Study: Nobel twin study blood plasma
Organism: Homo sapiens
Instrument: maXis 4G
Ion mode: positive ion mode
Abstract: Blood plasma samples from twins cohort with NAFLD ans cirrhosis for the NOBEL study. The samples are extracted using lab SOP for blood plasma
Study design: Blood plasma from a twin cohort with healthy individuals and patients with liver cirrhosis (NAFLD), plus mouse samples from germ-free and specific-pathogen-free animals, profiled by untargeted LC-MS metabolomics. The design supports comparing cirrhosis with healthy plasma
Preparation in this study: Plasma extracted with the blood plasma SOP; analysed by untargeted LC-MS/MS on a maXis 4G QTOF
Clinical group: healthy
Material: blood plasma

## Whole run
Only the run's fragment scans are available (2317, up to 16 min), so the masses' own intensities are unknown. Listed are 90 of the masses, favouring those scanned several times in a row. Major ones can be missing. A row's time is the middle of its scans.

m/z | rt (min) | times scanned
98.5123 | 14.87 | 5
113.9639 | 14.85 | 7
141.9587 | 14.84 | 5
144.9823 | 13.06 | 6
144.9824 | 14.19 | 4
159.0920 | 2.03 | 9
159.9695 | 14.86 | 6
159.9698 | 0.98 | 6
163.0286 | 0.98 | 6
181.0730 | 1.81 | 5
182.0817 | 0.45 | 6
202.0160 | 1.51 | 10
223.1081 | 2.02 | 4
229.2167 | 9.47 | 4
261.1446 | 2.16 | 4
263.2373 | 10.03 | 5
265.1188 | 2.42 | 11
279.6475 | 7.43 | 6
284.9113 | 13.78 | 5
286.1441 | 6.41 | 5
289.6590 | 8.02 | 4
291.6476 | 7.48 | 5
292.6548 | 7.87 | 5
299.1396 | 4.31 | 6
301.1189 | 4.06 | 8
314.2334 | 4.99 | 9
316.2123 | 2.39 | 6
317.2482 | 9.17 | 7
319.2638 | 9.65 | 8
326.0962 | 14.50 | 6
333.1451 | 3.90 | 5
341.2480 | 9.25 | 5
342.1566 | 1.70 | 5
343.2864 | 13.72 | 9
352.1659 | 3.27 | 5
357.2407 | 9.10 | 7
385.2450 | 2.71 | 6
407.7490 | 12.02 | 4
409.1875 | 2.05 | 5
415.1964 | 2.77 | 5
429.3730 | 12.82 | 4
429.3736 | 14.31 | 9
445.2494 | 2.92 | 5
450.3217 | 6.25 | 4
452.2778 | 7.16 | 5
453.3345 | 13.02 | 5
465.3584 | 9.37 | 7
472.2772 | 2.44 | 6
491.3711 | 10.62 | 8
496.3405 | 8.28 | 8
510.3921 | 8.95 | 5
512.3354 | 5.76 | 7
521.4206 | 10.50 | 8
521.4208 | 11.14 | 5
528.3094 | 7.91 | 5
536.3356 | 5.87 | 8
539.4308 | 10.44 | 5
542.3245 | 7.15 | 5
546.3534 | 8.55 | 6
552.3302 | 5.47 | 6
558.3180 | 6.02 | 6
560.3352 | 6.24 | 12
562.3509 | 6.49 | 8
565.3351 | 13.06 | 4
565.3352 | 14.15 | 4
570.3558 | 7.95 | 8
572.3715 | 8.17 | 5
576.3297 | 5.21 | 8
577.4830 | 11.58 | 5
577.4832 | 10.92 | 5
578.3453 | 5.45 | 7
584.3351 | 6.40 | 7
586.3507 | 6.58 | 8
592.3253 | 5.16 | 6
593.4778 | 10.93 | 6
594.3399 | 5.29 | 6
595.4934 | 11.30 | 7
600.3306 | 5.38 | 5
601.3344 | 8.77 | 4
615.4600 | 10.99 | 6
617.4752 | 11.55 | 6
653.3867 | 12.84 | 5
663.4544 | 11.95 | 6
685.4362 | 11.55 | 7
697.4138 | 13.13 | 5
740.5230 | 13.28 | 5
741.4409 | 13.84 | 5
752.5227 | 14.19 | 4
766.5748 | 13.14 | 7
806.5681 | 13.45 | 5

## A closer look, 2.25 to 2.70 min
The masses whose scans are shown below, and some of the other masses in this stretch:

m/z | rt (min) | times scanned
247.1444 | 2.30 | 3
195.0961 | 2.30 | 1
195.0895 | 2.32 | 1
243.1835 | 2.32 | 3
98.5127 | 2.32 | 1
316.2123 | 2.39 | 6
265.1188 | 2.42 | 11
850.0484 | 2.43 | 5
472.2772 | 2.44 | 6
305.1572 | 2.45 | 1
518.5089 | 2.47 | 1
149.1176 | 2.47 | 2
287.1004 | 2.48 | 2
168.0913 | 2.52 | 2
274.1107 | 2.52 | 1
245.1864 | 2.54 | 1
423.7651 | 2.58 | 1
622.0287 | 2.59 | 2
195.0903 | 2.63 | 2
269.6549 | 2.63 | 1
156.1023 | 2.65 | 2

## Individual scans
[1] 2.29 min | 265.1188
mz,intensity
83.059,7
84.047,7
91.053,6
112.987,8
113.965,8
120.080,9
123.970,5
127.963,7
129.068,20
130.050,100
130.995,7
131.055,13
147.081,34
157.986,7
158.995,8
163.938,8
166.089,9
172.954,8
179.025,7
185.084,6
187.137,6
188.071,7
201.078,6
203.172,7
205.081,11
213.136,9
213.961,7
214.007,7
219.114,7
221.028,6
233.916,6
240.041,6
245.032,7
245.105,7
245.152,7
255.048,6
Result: Tentatively Phenylacetylglutamine, NC(=O)CCC(NC(=O)Cc1ccccc1)C(=O)O (C13H16N2O4, [M+H]+).
Candidates for C13H16N2O4 [M+H]+, with the chance of each: Phenylacetylglutamine, NC(=O)CCC(NC(=O)Cc1ccccc1)C(=O)O, p=56%; something else, p=44%
Fragment ions: 188.071 = C11H10NO2+ (loss of C2H7NO2); 147.081 = C10H11O+; 130.050 = C5H8NO3+; 120.080 = C8H10N+; 112.987 = C4HO4+

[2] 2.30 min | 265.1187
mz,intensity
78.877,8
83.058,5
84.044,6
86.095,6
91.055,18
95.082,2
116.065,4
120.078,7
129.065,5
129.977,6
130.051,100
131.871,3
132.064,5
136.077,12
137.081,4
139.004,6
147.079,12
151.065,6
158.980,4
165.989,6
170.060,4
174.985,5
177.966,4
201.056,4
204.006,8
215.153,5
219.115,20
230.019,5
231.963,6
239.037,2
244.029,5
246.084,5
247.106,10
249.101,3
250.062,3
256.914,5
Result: Tentatively Phenylacetylglutamine, NC(=O)CCC(NC(=O)Cc1ccccc1)C(=O)O (C13H16N2O4, [M+H]+).
Candidates for C13H16N2O4 [M+H]+, with the chance of each: Phenylacetylglutamine, NC(=O)CCC(NC(=O)Cc1ccccc1)C(=O)O, p=56%; something else, p=44%
Fragment ions: 201.056 = C12H9O3+; 130.051 = C5H8NO3+; 91.055 = C7H7+; 84.044 = C4H6NO+

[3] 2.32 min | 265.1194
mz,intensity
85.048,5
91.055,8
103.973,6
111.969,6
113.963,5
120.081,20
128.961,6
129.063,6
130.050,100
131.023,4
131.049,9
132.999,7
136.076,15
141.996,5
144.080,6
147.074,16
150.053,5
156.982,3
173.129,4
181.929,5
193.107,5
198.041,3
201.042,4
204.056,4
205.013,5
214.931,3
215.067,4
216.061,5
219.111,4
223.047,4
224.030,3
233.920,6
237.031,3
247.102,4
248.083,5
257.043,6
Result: Tentatively Phenylacetylglutamine, NC(=O)CCC(NC(=O)Cc1ccccc1)C(=O)O (C13H16N2O4, [M+H]+).
Candidates for C13H16N2O4 [M+H]+, with the chance of each: Phenylacetylglutamine, NC(=O)CCC(NC(=O)Cc1ccccc1)C(=O)O, p=56%; something else, p=44%
Fragment ions: 136.076 = C8H10NO+; 131.049 = C9H7O+; 130.050 = C5H8NO3+; 120.081 = C8H10N+; 91.055 = C7H7+

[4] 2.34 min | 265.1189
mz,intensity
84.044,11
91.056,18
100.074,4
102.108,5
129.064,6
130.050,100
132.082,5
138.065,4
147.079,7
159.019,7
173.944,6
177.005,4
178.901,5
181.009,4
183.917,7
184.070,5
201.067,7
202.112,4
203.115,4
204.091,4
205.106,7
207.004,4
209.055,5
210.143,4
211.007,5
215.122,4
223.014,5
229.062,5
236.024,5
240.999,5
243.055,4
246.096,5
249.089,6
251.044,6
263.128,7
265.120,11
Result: Tentatively Phenylacetylglutamine, NC(=O)CCC(NC(=O)Cc1ccccc1)C(=O)O (C13H16N2O4, [M+H]+).
Candidates for C13H16N2O4 [M+H]+, with the chance of each: Phenylacetylglutamine, NC(=O)CCC(NC(=O)Cc1ccccc1)C(=O)O, p=56%; something else, p=44%
Fragment ions: 265.120 = C13H17N2O4+ (precursor); 209.055 = C9H9N2O4+ (loss of C4H8); 201.067 = C11H9N2O2+; 130.050 = C5H8NO3+; 84.044 = C4H6NO+

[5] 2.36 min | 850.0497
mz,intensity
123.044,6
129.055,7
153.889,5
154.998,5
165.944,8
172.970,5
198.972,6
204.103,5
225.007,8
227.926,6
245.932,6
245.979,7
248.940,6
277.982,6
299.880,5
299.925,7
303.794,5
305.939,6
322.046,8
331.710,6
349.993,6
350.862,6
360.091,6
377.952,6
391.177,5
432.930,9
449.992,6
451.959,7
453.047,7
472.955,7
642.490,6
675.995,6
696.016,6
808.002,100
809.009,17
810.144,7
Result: Losses from the precursor: C3H6 to 808.002. By mass alone: 123.044 C7H7O2+. Formula: undetermined. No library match.

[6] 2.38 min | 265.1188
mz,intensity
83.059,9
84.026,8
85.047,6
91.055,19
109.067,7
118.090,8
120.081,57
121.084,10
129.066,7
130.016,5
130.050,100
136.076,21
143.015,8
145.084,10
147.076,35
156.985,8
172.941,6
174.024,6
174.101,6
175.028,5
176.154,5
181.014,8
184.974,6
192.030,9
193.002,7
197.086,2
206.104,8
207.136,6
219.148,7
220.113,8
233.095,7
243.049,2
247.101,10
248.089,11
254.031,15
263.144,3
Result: Tentatively Phenylacetylglutamine, NC(=O)CCC(NC(=O)Cc1ccccc1)C(=O)O (C13H16N2O4, [M+H]+).
Candidates for C13H16N2O4 [M+H]+, with the chance of each: Phenylacetylglutamine, NC(=O)CCC(NC(=O)Cc1ccccc1)C(=O)O, p=56%; something else, p=44%
Fragment ions: 147.076 = C5H11N2O3+; 136.076 = C8H10NO+; 130.050 = C5H8NO3+; 129.066 = C5H9N2O2+; 120.081 = C8H10N+

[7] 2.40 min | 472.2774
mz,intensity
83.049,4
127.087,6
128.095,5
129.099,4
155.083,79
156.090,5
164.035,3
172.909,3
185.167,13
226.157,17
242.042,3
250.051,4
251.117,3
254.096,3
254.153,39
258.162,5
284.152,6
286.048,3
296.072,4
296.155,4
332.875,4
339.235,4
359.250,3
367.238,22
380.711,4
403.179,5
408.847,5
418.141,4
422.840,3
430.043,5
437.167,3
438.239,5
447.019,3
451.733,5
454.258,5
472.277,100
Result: Composition C21H38N5O7+; not identified further. A better scan would help confirm this.

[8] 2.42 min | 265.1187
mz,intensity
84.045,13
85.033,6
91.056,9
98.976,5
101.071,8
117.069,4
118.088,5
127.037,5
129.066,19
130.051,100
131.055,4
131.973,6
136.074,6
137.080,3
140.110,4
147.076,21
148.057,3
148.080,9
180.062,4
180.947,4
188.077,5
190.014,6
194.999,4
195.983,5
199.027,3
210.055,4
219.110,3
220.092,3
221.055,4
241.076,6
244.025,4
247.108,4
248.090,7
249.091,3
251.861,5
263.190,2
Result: Composition C13H17N2O4+; not identified further. A better scan would help confirm this.

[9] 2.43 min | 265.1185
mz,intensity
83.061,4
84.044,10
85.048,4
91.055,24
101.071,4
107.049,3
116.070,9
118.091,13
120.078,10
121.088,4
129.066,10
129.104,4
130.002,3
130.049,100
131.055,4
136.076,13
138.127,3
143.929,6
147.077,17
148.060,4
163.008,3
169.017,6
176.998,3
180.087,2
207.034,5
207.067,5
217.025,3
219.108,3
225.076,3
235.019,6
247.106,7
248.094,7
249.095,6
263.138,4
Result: Tentatively Phenylacetylglutamine, NC(=O)CCC(NC(=O)Cc1ccccc1)C(=O)O (C13H16N2O4, [M+H]+). A better scan would help confirm this.
Candidates for C13H16N2O4 [M+H]+, with the chance of each: Phenylacetylglutamine, NC(=O)CCC(NC(=O)Cc1ccccc1)C(=O)O, p=52%; something else, p=48%
Fragment ions: 148.060 = C5H10NO4+; 147.077 = C5H11N2O3+; 136.076 = C8H10NO+; 130.049 = C5H8NO3+; 129.066 = C5H9N2O2+; 116.070 = C5H10NO2+; 84.044 = C4H6NO+; 83.061 = C4H7N2+

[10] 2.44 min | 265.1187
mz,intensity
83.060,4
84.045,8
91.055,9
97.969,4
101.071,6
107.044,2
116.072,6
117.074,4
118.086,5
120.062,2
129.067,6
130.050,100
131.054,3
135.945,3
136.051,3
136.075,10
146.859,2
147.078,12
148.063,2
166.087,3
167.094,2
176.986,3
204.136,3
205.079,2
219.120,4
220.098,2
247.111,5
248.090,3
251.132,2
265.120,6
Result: Tentatively Phenylacetylglutamine, NC(=O)CCC(NC(=O)Cc1ccccc1)C(=O)O (C13H16N2O4, [M+H]+). A better scan would help confirm this.
Candidates for C13H16N2O4 [M+H]+, with the chance of each: Phenylacetylglutamine, NC(=O)CCC(NC(=O)Cc1ccccc1)C(=O)O, p=52%; 2-[3-[(2-phenylacetyl)amino]propanoylamino]acetic acid, O=C(O)CNC(=O)CCNC(=O)Cc1ccccc1 (in silico), p=4%; something else, p=44%
Fragment ions: 265.120 = C13H17N2O4+ (precursor); 147.078 = C5H11N2O3+; 136.075 = C8H10NO+; 130.050 = C5H8NO3+; 118.086 = C5H12NO2+; 101.071 = C4H9N2O+; 91.055 = C7H7+; 84.045 = C4H6NO+; 83.060 = C4H7N2+

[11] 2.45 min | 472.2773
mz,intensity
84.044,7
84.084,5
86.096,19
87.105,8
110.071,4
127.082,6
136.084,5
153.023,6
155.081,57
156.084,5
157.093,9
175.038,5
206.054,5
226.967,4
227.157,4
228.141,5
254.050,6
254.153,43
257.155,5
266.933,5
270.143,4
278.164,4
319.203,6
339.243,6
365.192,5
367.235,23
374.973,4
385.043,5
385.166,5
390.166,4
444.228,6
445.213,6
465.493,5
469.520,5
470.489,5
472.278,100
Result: C21H38N5O7+; most likely C21H37N5O7 as [M+H]+. No structure assigned. A better scan would help confirm this.
Candidates for C21H37N5O7 [M+H]+, with the chance of each: CCC(C)C(NC(=O)C(NC(=O)CNC(=O)C1CCCN1)C(C)C)C(=O)NC(CO)C(=O)O (in silico), p=8%; CC(C)CC(NC(=O)C(NC(=O)CNC(=O)C1CCCN1)C(C)C)C(=O)NC(CO)C(=O)O (in silico), p=4%; something else, p=88%
Fragment ions: 472.278 = C21H38N5O7+ (precursor); 339.243 = C20H29N5+•; 319.203 = C18H27N2O3+; 278.164 = C18H20N3+; 254.153 = C15H18N4+•; 155.081 = C7H11N2O2+; 110.071 = C5H8N3+; 86.096 = C5H12N+; 84.044 = C4H6NO+

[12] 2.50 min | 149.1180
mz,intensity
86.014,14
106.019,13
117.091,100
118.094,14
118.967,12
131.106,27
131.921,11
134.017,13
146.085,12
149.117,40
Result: C7H17O3+; most likely C7H16O3 as [M+H]+. No structure assigned. A better scan would help confirm this.
Fragment ions: 149.117 = C7H17O3+ (precursor); 131.106 = C7H15O2+ (loss of H2O); 117.091 = C6H13O2+ (loss of CH4O)

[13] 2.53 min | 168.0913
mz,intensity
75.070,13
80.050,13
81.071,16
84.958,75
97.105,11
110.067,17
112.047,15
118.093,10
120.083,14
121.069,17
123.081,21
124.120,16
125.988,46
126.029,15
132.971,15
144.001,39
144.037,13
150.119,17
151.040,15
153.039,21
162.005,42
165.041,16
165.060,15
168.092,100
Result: By mass alone: 123.081 C8H11O+. Formula: undetermined. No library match.

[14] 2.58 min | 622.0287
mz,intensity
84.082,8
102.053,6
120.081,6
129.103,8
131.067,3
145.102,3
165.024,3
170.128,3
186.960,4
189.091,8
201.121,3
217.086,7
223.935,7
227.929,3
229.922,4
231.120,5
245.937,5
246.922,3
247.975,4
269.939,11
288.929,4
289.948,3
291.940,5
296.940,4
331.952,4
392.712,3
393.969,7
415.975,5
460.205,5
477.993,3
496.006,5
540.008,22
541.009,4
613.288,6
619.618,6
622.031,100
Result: By mass alone: 129.103 C6H13N2O+, 120.081 C8H10N+. Commonly read as 120.081 (phenylalanine immonium), though other structures fit. Formula: undetermined. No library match.

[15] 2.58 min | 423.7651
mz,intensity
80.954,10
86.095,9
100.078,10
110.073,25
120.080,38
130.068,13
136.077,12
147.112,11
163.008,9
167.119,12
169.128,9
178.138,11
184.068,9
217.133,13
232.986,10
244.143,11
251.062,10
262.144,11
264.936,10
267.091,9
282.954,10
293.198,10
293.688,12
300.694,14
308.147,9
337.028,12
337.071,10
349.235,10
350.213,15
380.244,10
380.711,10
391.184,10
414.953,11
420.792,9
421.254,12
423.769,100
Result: By mass alone: 167.119 C9H15N2O+. Formula: undetermined. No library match.

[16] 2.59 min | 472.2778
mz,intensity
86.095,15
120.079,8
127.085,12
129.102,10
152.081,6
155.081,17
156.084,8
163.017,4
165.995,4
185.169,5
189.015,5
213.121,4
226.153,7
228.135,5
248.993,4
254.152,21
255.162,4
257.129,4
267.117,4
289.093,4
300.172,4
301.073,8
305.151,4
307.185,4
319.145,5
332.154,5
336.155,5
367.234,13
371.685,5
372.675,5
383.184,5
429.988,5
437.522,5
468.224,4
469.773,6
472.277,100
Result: Composition C21H38N5O7+; not identified further. A better scan would help confirm this.

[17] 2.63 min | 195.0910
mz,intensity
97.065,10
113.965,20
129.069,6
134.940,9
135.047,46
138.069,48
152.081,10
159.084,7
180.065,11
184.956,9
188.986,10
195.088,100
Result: Formula: undetermined. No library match.

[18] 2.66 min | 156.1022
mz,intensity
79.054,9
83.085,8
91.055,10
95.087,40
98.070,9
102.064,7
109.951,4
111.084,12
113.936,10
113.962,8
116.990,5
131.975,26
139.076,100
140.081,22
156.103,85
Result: Composition C8H14NO2+; not identified further. A better scan would help confirm this.

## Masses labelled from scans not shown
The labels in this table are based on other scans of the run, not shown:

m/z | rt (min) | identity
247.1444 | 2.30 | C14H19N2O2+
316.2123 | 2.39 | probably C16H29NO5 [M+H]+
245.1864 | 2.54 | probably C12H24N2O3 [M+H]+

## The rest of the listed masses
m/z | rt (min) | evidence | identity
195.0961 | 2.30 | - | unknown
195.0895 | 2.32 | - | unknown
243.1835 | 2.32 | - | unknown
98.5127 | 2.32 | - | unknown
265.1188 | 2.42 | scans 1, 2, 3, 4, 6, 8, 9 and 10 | tentatively Phenylacetylglutamine, C13H16N2O4 [M+H]+
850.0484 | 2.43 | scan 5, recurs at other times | unknown (perhaps background, or a peak's tail)
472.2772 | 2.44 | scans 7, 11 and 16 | probably C21H37N5O7 [M+H]+
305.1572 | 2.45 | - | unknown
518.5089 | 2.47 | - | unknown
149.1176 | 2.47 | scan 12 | probably C7H16O3 [M+H]+
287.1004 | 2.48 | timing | probably [M+Na]+ of the molecule that gives 265.1188 (tentatively Phenylacetylglutamine)
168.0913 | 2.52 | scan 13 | unknown
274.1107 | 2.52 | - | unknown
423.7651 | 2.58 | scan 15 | unknown
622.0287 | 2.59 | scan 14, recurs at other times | unknown (perhaps background, or a peak's tail)
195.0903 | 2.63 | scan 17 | unknown
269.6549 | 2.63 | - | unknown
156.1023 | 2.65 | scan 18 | probably C8H14NO2+

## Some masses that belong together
- At 2.42 min, 2 masses probably come from one molecule, tentatively Phenylacetylglutamine (C13H16N2O4): 265.1188 [M+H]+ and 287.1004 [M+Na]+.